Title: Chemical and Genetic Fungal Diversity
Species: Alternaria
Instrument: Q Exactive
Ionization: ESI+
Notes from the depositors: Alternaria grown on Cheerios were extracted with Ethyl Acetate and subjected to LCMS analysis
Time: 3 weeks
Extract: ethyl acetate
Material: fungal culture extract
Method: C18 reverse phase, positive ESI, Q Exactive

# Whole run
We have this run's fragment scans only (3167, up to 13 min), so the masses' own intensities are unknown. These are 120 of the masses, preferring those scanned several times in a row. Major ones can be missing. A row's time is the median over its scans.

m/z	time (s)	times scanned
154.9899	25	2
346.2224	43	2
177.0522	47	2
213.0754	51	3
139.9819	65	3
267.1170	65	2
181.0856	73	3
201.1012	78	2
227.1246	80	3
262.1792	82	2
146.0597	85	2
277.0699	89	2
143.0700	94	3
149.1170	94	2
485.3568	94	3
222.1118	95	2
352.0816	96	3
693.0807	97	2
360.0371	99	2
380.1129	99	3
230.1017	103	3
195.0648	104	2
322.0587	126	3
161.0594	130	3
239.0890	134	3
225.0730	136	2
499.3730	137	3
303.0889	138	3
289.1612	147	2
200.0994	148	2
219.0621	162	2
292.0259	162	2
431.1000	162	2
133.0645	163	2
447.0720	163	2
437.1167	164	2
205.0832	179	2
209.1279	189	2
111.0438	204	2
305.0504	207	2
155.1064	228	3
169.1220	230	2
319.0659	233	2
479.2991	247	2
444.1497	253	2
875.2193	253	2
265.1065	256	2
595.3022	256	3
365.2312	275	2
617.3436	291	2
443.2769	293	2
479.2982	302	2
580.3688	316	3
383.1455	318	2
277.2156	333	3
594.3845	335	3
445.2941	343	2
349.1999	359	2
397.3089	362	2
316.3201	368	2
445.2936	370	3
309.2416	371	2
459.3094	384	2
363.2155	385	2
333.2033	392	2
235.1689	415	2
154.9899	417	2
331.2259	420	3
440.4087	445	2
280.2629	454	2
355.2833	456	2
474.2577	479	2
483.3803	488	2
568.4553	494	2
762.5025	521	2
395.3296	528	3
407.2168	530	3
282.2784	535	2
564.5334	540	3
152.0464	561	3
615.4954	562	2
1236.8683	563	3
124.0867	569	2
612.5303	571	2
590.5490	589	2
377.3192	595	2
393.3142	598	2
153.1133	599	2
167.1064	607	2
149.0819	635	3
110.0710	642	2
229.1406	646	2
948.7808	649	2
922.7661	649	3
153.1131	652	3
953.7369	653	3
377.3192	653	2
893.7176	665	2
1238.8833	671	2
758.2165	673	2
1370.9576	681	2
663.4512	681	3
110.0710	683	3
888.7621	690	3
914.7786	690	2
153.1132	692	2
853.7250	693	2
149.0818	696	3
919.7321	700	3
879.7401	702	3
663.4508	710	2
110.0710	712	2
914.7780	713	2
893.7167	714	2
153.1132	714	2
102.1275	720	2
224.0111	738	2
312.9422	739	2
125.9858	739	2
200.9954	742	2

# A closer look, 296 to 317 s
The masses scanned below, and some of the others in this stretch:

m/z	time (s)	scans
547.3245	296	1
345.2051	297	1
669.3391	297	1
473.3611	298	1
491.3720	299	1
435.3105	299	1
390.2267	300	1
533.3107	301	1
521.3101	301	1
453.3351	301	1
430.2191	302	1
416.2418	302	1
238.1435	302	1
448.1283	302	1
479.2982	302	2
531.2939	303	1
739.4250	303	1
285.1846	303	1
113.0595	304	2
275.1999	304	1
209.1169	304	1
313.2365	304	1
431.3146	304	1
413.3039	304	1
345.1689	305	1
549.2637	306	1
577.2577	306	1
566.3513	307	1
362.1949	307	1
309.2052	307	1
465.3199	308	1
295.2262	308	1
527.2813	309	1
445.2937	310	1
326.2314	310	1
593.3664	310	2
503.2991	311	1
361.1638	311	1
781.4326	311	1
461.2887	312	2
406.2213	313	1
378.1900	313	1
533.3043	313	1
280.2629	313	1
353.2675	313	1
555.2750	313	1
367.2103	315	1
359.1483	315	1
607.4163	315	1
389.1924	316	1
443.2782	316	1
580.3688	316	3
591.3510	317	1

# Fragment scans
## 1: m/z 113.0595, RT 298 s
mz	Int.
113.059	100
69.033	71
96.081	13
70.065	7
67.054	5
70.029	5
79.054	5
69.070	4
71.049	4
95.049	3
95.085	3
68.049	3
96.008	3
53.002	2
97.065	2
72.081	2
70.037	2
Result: Small ions: 79.054 C6H7+, 71.049 C4H7O+, 70.029 C3H4NO+, 69.070 C5H9+, 69.033 C4H5O+, 67.054 C5H7+. Formula: undetermined. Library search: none.

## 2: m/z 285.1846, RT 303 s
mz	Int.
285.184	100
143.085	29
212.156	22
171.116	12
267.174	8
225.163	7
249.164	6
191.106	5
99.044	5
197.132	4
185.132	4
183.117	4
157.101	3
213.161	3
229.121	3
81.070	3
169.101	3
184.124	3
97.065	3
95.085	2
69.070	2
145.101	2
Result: The ion is C19H25O2+. (p = 0.96).
Annotated peaks: 285.184 C19H25O2+ (precursor); 267.174 C19H23O+ (loss of H2O); 249.164 C19H21+ (loss of 2 H2O); 229.121 C15H17O2+ (loss of C4H8); 225.163 C17H21+ (loss of C2H4O2); 212.156 C16H20+•; 197.132 C15H17+ (loss of C4H8O2); 191.106 C12H15O2+ (loss of C7H10); 185.132 C14H17+; 183.117 C14H15+; 171.116 C13H15+; 169.101 C13H13+; 157.101 C12H13+; 145.101 C11H13+; 143.085 C11H11+; 99.044 C5H7O2+; 97.065 C6H9O+; 95.085 C7H11+; 81.070 C6H9+; 69.070 C5H9+

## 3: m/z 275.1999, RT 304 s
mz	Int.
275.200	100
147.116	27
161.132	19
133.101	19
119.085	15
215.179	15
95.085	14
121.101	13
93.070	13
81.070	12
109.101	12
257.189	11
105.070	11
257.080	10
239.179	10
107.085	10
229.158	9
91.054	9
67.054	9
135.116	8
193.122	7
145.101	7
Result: The ion is C18H27O2+. (p = 1.00).
Annotated peaks: 275.200 C18H27O2+ (precursor); 257.189 C18H25O+ (loss of H2O); 239.179 C18H23+ (loss of 2 H2O); 229.158 C16H21O+ (loss of C2H6O); 215.179 C16H23+ (loss of C2H4O2); 193.122 C12H17O2+ (loss of C6H10); 161.132 C12H17+; 147.116 C11H15+; 145.101 C11H13+; 135.116 C10H15+; 133.101 C10H13+; 121.101 C9H13+; 119.085 C9H11+; 109.101 C8H13+; 107.085 C8H11+; 105.070 C8H9+; 95.085 C7H11+; 93.070 C7H9+; 91.054 C7H7+; 81.070 C6H9+; 67.054 C5H7+

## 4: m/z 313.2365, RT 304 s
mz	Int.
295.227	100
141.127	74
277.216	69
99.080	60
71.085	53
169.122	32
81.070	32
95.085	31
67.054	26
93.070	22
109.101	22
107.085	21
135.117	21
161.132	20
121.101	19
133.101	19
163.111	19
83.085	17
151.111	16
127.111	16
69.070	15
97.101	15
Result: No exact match. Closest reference: FA 18:2;O ([M+H]+ 297.2424), shifted by +15.9949 (+O). Formula C18H32O4, [M+H]+. Probably an extra oxygen (hydroxylated or oxidized form); the site is not known. The link is tentative.
Annotated peaks: 295.227 C18H31O3+ (loss of H2O); 277.216 C18H29O2+ (loss of 2 H2O); 169.122 C10H17O2+; 163.111 C11H15O+; 161.132 C12H17+; 151.111 C10H15O+; 135.117 C10H15+; 133.101 C10H13+; 127.111 C8H15O+; 121.101 C9H13+; 109.101 C8H13+; 107.085 C8H11+; 99.080 C6H11O+; 97.101 C7H13+; 95.085 C7H11+; 93.070 C7H9+; 83.085 C6H11+; 81.070 C6H9+; 71.085 C5H11+; 69.070 C5H9+; 67.054 C5H7+

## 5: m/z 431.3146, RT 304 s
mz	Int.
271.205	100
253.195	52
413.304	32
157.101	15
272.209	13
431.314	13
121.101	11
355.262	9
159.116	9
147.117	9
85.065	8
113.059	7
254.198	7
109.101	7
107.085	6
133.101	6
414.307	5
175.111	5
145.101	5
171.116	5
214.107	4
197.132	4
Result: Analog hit: diosgenin | CC1CCC2(OC1)OC1CC3C4CC=C5CC(O)CCC5(C)C4CCC3(C)C1C2C | [M+H]+ | delta +15.9949 | +O. Formula C27H42O4, [M+H]+. Suggests an extra oxygen (hydroxylated or oxidized form). Treat the relationship as a lead only.
Annotated peaks: 431.314 C27H43O4+ (precursor); 271.205 C19H27O+; 253.195 C19H25+; 197.132 C15H17+; 175.111 C12H15O+; 171.116 C13H15+; 159.116 C12H15+; 157.101 C12H13+; 147.117 C11H15+; 145.101 C11H13+; 133.101 C10H13+; 121.101 C9H13+; 109.101 C8H13+; 107.085 C8H11+

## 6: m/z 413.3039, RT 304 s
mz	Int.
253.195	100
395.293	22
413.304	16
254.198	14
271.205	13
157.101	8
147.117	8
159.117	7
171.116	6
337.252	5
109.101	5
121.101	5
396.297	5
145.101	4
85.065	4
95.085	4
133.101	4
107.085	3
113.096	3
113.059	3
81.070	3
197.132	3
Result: Elutes with scan 5, and the two masses fit one molecule, C27H42O4, as [M+H]+ there and [M+H-H2O]+ here. That would make the ion C27H41O3+.
Annotated peaks: 413.304 C27H41O3+ (precursor); 395.293 C27H39O2+ (loss of H2O); 271.205 C19H27O+; 253.195 C19H25+; 171.116 C13H15+; 159.117 C12H15+; 157.101 C12H13+; 147.117 C11H15+; 145.101 C11H13+; 133.101 C10H13+; 121.101 C9H13+; 109.101 C8H13+; 107.085 C8H11+; 95.085 C7H11+; 81.070 C6H9+

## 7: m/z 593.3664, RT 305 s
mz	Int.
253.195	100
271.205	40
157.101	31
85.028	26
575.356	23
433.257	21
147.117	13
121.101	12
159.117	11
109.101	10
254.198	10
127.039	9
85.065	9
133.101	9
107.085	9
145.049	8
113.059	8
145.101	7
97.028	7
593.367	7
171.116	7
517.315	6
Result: The ion is C33H53O9+. (p = 1.00). Likely class: Steroids and steroid derivatives.
Annotated peaks: 593.367 C33H53O9+ (precursor); 575.356 C33H51O8+ (loss of H2O); 517.315 C30H45O7+ (loss of C3H8O2); 433.257 C25H37O6+; 271.205 C19H27O+; 253.195 C19H25+; 171.116 C13H15+; 159.117 C12H15+; 157.101 C12H13+; 147.117 C11H15+; 145.101 C11H13+; 145.049 C6H9O4+; 133.101 C10H13+; 127.039 C6H7O3+; 121.101 C9H13+; 113.059 C6H9O2+; 109.101 C8H13+; 107.085 C8H11+; 97.028 C5H5O2+; 85.065 C5H9O+; 85.028 C4H5O2+

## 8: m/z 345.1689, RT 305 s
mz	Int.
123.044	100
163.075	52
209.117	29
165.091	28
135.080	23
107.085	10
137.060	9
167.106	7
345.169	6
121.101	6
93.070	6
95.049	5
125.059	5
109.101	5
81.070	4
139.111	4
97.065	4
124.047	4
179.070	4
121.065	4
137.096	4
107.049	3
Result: The ion is C20H25O5+. (p = 1.00).
Annotated peaks: 345.169 C20H25O5+ (precursor); 209.117 C12H17O3+; 167.106 C10H15O2+; 165.091 C10H13O2+; 163.075 C10H11O2+; 137.060 C8H9O2+; 135.080 C9H11O+; 125.059 C7H9O2+; 123.044 C7H7O2+; 121.101 C9H13+; 109.101 C8H13+; 107.085 C8H11+; 95.049 C6H7O+; 93.070 C7H9+; 81.070 C6H9+

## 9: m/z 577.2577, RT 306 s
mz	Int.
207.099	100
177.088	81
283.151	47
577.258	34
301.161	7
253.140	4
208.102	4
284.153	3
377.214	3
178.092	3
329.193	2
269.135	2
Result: Formula: undetermined. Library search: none.

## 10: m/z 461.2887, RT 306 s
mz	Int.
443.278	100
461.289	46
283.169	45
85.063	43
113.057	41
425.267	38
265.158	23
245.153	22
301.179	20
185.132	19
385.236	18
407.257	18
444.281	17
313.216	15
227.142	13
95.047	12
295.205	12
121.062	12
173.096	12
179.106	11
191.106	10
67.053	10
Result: Ion C27H41O6+, likely [M+H]+ of C27H40O6; structure open. (p = 0.72).
Annotated peaks: 461.289 C27H41O6+ (precursor); 443.278 C27H39O5+ (loss of H2O); 425.267 C27H37O4+ (loss of 2 H2O); 407.257 C27H35O3+ (loss of 3 H2O); 385.236 C24H33O4+ (loss of C3H8O2); 313.216 C21H29O2+; 301.179 C19H25O3+; 295.205 C21H27O+; 283.169 C19H23O2+; 245.153 C16H21O2+; 227.142 C16H19O+; 191.106 C12H15O2+; 185.132 C14H17+; 179.106 C11H15O2+; 173.096 C12H13O+

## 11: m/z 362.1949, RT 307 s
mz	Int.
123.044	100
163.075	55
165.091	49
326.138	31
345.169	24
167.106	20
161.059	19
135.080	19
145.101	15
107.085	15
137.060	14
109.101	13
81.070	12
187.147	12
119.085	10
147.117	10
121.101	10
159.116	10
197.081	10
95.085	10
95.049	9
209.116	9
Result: Ion C20H28NO5+, likely [M+NH4]+ of C20H24O5; structure open. (p = 0.94).
Annotated peaks: 345.169 C20H25O5+ (loss of NH3); 209.116 C12H17O3+; 197.081 C10H13O4+; 187.147 C14H19+; 167.106 C10H15O2+; 165.091 C10H13O2+; 163.075 C10H11O2+; 161.059 C10H9O2+; 159.116 C12H15+; 147.117 C11H15+; 145.101 C11H13+; 137.060 C8H9O2+; 135.080 C9H11O+; 123.044 C7H7O2+; 121.101 C9H13+; 119.085 C9H11+; 109.101 C8H13+; 107.085 C8H11+; 95.085 C7H11+; 95.049 C6H7O+; 81.070 C6H9+

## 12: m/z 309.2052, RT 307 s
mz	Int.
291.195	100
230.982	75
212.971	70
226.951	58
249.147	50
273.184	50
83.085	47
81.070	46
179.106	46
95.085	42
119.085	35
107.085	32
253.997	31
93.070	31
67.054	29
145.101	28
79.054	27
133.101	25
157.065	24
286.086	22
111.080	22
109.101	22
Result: A weak lead: FA 18:4;O2, C18H28O4, [M+H]+. (p = 0.54).
Annotated peaks: 291.195 C18H27O3+ (loss of H2O); 273.184 C18H25O2+ (loss of 2 H2O); 249.147 C15H21O3+ (loss of C3H8O); 179.106 C11H15O2+; 157.065 C11H9O+; 145.101 C11H13+; 133.101 C10H13+; 119.085 C9H11+; 111.080 C7H11O+; 109.101 C8H13+; 107.085 C8H11+; 95.085 C7H11+; 93.070 C7H9+; 83.085 C6H11+; 81.070 C6H9+; 79.054 C6H7+; 67.054 C5H7+

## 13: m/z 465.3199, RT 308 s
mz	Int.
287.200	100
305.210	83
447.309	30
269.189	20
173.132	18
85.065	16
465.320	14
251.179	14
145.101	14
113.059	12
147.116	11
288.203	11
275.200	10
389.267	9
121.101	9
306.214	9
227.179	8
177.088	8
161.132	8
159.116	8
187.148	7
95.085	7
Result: The ion is C27H45O6+. (p = 1.00). Likely class: Steroids and steroid derivatives.
Annotated peaks: 465.320 C27H45O6+ (precursor); 447.309 C27H43O5+ (loss of H2O); 389.267 C24H37O4+ (loss of C3H8O2); 305.210 C19H29O3+; 287.200 C19H27O2+; 275.200 C18H27O2+; 251.179 C19H23+; 227.179 C17H23+; 187.148 C14H19+; 173.132 C13H17+; 161.132 C12H17+; 159.116 C12H15+; 147.116 C11H15+; 145.101 C11H13+; 121.101 C9H13+; 113.059 C6H9O2+; 95.085 C7H11+; 85.065 C5H9O+

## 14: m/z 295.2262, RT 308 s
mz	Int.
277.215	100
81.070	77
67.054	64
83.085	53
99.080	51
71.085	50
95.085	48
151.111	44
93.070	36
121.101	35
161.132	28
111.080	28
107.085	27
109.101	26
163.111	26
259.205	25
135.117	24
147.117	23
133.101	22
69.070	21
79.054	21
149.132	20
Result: Ion C18H31O3+, likely [M+H]+ of C18H30O3; structure open. (p = 0.80). Likely class: Fatty Acyls.
Annotated peaks: 277.215 C18H29O2+ (loss of H2O); 259.205 C18H27O+ (loss of 2 H2O); 163.111 C11H15O+; 161.132 C12H17+; 151.111 C10H15O+; 149.132 C11H17+; 147.117 C11H15+; 135.117 C10H15+; 133.101 C10H13+; 121.101 C9H13+; 111.080 C7H11O+; 109.101 C8H13+; 107.085 C8H11+; 99.080 C6H11O+; 95.085 C7H11+; 93.070 C7H9+; 83.085 C6H11+; 81.070 C6H9+; 79.054 C6H7+; 71.085 C5H11+; 69.070 C5H9+; 67.054 C5H7+

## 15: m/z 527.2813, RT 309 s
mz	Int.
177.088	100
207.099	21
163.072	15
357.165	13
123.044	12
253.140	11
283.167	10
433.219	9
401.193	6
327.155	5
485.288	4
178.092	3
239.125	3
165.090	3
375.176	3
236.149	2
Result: Tentative composition C25H44NaO10+. This ion alone may not settle the call. (p = 0.79).
Annotated peaks: 253.140 C12H22NaO4+; 207.099 C10H16NaO3+; 177.088 C9H14NaO2+; 163.072 C8H12NaO2+; 123.044 C7H7O2+

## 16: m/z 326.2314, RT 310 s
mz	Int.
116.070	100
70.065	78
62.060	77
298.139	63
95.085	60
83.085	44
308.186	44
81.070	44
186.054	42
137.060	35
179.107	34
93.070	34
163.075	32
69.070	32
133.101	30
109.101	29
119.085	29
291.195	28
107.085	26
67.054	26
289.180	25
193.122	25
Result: Appears at about the same time as scan 12, and together they fit one molecule, C18H28O4, as [M+H]+ there and [M+NH4]+ here. The ion is then C18H32NO4+.
Annotated peaks: 291.195 C18H27O3+ (loss of H2O + NH3); 193.122 C12H17O2+; 179.107 C11H15O2+; 163.075 C10H11O2+; 137.060 C8H9O2+; 133.101 C10H13+; 119.085 C9H11+; 116.070 C5H10NO2+; 109.101 C8H13+; 107.085 C8H11+; 95.085 C7H11+; 93.070 C7H9+; 83.085 C6H11+; 81.070 C6H9+; 70.065 C4H8N+; 69.070 C5H9+; 67.054 C5H7+; 62.060 C2H8NO+

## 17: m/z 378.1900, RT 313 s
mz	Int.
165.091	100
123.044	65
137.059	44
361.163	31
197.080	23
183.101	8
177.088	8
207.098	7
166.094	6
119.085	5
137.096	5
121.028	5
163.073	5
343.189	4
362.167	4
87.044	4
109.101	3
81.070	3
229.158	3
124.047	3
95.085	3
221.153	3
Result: Ion C20H28NO6+, likely [M+NH4]+ of C20H24O6; structure open. (p = 0.98).
Annotated peaks: 361.163 C20H25O6+ (loss of NH3); 197.080 C10H13O4+; 183.101 C10H15O3+; 165.091 C10H13O2+; 137.096 C9H13O+; 137.059 C8H9O2+; 123.044 C7H7O2+; 121.028 C7H5O2+; 119.085 C9H11+

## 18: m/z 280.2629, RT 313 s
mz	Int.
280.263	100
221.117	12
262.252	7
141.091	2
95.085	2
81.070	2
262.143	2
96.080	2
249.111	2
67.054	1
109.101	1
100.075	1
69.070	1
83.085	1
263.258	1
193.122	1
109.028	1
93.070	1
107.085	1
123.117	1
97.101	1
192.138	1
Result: Tentative composition C18H34NO+.

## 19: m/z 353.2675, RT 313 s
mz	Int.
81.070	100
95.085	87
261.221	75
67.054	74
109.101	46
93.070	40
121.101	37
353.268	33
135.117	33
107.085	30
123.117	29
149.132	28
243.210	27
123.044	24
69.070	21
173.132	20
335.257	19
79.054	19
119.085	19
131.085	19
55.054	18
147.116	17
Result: [M+H]+ of MG 18:3, C21H36O4. (p = 0.93).
Annotated peaks: 353.268 C21H37O4+ (precursor); 335.257 C21H35O3+ (loss of H2O); 261.221 C18H29O+ (loss of C3H8O3); 243.210 C18H27+; 173.132 C13H17+; 149.132 C11H17+; 147.116 C11H15+; 135.117 C10H15+; 131.085 C10H11+; 123.117 C9H15+; 123.044 C7H7O2+; 121.101 C9H13+; 119.085 C9H11+; 109.101 C8H13+; 107.085 C8H11+; 95.085 C7H11+; 93.070 C7H9+; 81.070 C6H9+; 79.054 C6H7+; 69.070 C5H9+; 67.054 C5H7+; 55.054 C4H7+

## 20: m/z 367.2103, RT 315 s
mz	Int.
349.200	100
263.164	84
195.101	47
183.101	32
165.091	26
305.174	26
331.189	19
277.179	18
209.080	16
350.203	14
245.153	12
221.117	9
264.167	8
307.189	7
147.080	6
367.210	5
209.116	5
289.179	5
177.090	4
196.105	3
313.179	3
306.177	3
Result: The ion is C20H31O6+. (p = 0.97).
Annotated peaks: 367.210 C20H31O6+ (precursor); 349.200 C20H29O5+ (loss of H2O); 331.189 C20H27O4+ (loss of 2 H2O); 307.189 C18H27O4+ (loss of C2H4O2); 305.174 C18H25O4+ (loss of C2H6O2); 289.179 C18H25O3+ (loss of C2H6O3); 277.179 C17H25O3+ (loss of C3H6O3); 263.164 C16H23O3+; 245.153 C16H21O2+; 221.117 C13H17O3+; 209.116 C12H17O3+; 209.080 C11H13O4+; 195.101 C11H15O3+; 183.101 C10H15O3+; 165.091 C10H13O2+; 147.080 C10H11O+

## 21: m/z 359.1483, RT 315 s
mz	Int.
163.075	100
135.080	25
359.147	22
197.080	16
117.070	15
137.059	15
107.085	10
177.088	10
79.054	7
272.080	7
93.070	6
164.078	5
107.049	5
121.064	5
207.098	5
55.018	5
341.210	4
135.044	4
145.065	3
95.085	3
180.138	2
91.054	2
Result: The ion is C20H23O6+. (p = 0.99).
Annotated peaks: 359.147 C20H23O6+ (precursor); 197.080 C10H13O4+; 163.075 C10H11O2+; 137.059 C8H9O2+; 135.080 C9H11O+; 121.064 C8H9O+; 117.070 C9H9+; 107.085 C8H11+; 107.049 C7H7O+; 93.070 C7H9+; 79.054 C6H7+; 55.018 C3H3O+

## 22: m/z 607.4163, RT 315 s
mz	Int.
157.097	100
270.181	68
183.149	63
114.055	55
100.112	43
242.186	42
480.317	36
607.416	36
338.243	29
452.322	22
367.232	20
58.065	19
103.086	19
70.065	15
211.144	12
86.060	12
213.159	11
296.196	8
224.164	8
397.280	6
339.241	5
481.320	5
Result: Ion C31H55N6O6+, likely [M+H]+ of C31H54N6O6; structure open. (p = 0.99).
Annotated peaks: 607.416 C31H55N6O6+ (precursor); 480.317 C24H42N5O5+; 452.322 C23H42N5O4+; 397.280 C20H37N4O4+; 367.232 C18H31N4O4+; 338.243 C18H32N3O3+; 296.196 C15H26N3O3+; 270.181 C13H24N3O3+; 242.186 C12H24N3O2+; 224.164 C13H22NO2+; 213.159 C11H21N2O2+; 211.144 C11H19N2O2+; 183.149 C10H19N2O+; 157.097 C7H13N2O2+; 114.055 C5H8NO2+; 103.086 C4H11N2O+; 100.112 C6H14N+; 86.060 C4H8NO+; 70.065 C4H8N+; 58.065 C3H8N+

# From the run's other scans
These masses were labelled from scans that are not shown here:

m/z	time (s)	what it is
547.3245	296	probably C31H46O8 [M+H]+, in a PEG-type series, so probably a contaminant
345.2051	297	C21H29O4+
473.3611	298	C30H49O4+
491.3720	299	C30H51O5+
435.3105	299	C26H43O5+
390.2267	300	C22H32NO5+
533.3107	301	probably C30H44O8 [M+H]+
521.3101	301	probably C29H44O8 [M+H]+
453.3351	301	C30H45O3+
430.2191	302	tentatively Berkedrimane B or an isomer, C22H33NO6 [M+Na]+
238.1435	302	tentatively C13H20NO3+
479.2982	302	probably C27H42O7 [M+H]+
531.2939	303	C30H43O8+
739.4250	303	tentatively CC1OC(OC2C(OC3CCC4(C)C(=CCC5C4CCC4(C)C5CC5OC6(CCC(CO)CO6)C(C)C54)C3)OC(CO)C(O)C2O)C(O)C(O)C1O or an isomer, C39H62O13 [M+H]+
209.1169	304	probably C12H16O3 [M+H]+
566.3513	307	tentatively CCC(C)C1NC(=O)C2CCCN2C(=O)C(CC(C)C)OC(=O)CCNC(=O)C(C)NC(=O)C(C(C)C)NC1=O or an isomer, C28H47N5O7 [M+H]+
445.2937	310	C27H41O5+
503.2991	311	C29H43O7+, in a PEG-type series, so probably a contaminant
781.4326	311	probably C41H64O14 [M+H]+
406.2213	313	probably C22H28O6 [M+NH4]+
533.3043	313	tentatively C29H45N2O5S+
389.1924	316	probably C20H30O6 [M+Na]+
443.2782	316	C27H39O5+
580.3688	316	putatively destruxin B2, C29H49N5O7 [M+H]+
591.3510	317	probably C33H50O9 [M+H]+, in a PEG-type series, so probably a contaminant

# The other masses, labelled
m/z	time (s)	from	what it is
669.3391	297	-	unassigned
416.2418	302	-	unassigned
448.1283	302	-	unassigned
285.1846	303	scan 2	C19H25O2+
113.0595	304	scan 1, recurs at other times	unassigned (perhaps background, or a peak's tail)
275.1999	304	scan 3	C18H27O2+
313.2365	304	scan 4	probably C18H32O4 [M+H]+
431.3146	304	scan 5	probably C27H42O4 [M+H]+
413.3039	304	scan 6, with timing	probably [M+H-H2O]+ of the molecule that gives 431.3146 (C27H42O4)
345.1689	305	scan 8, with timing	probably [M+H]+ of the molecule that gives 362.1949 (C20H24O5)
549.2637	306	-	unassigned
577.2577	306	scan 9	unassigned
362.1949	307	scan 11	probably C20H24O5 [M+NH4]+
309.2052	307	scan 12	tentatively FA 18:4;O2, C18H28O4 [M+H]+
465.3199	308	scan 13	C27H45O6+
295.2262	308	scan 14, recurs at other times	probably C18H30O3 [M+H]+ (perhaps background, or a peak's tail)
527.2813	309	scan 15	tentatively C25H44NaO10+
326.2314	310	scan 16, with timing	probably [M+NH4]+ of the molecule that gives 309.2052 (tentatively FA 18:4;O2)
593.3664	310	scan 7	C33H53O9+
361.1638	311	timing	probably [M+H]+ of the molecule that gives 378.1900 (C20H24O6)
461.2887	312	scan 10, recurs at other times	probably C27H40O6 [M+H]+ (perhaps background, or a peak's tail)
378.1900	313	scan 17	probably C20H24O6 [M+NH4]+
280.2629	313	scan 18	tentatively C18H34NO+
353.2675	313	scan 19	MG 18:3, C21H36O4 [M+H]+
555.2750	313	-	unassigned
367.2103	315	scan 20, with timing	probably [M+H]+ of the molecule that gives 389.1924 (C20H30O6)
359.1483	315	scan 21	C20H23O6+
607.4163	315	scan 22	probably C31H54N6O6 [M+H]+

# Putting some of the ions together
- At 304 s, 2 masses probably come from one molecule, C27H42O4: 431.3146 [M+H]+ and 413.3039 [M+H-H2O]+.
- At 307 s, 2 masses probably come from one molecule, C20H24O5: 362.1949 [M+NH4]+ and 345.1689 [M+H]+.
- At 307 s, 2 masses probably come from one molecule, tentatively FA 18:4;O2 (C18H28O4): 309.2052 [M+H]+ and 326.2314 [M+NH4]+.
- At 313 s, 2 masses probably come from one molecule, C20H24O6: 378.1900 [M+NH4]+ and 361.1638 [M+H]+.
- At 316 s, 2 masses probably come from one molecule, C20H30O6: 389.1924 [M+Na]+ and 367.2103 [M+H]+.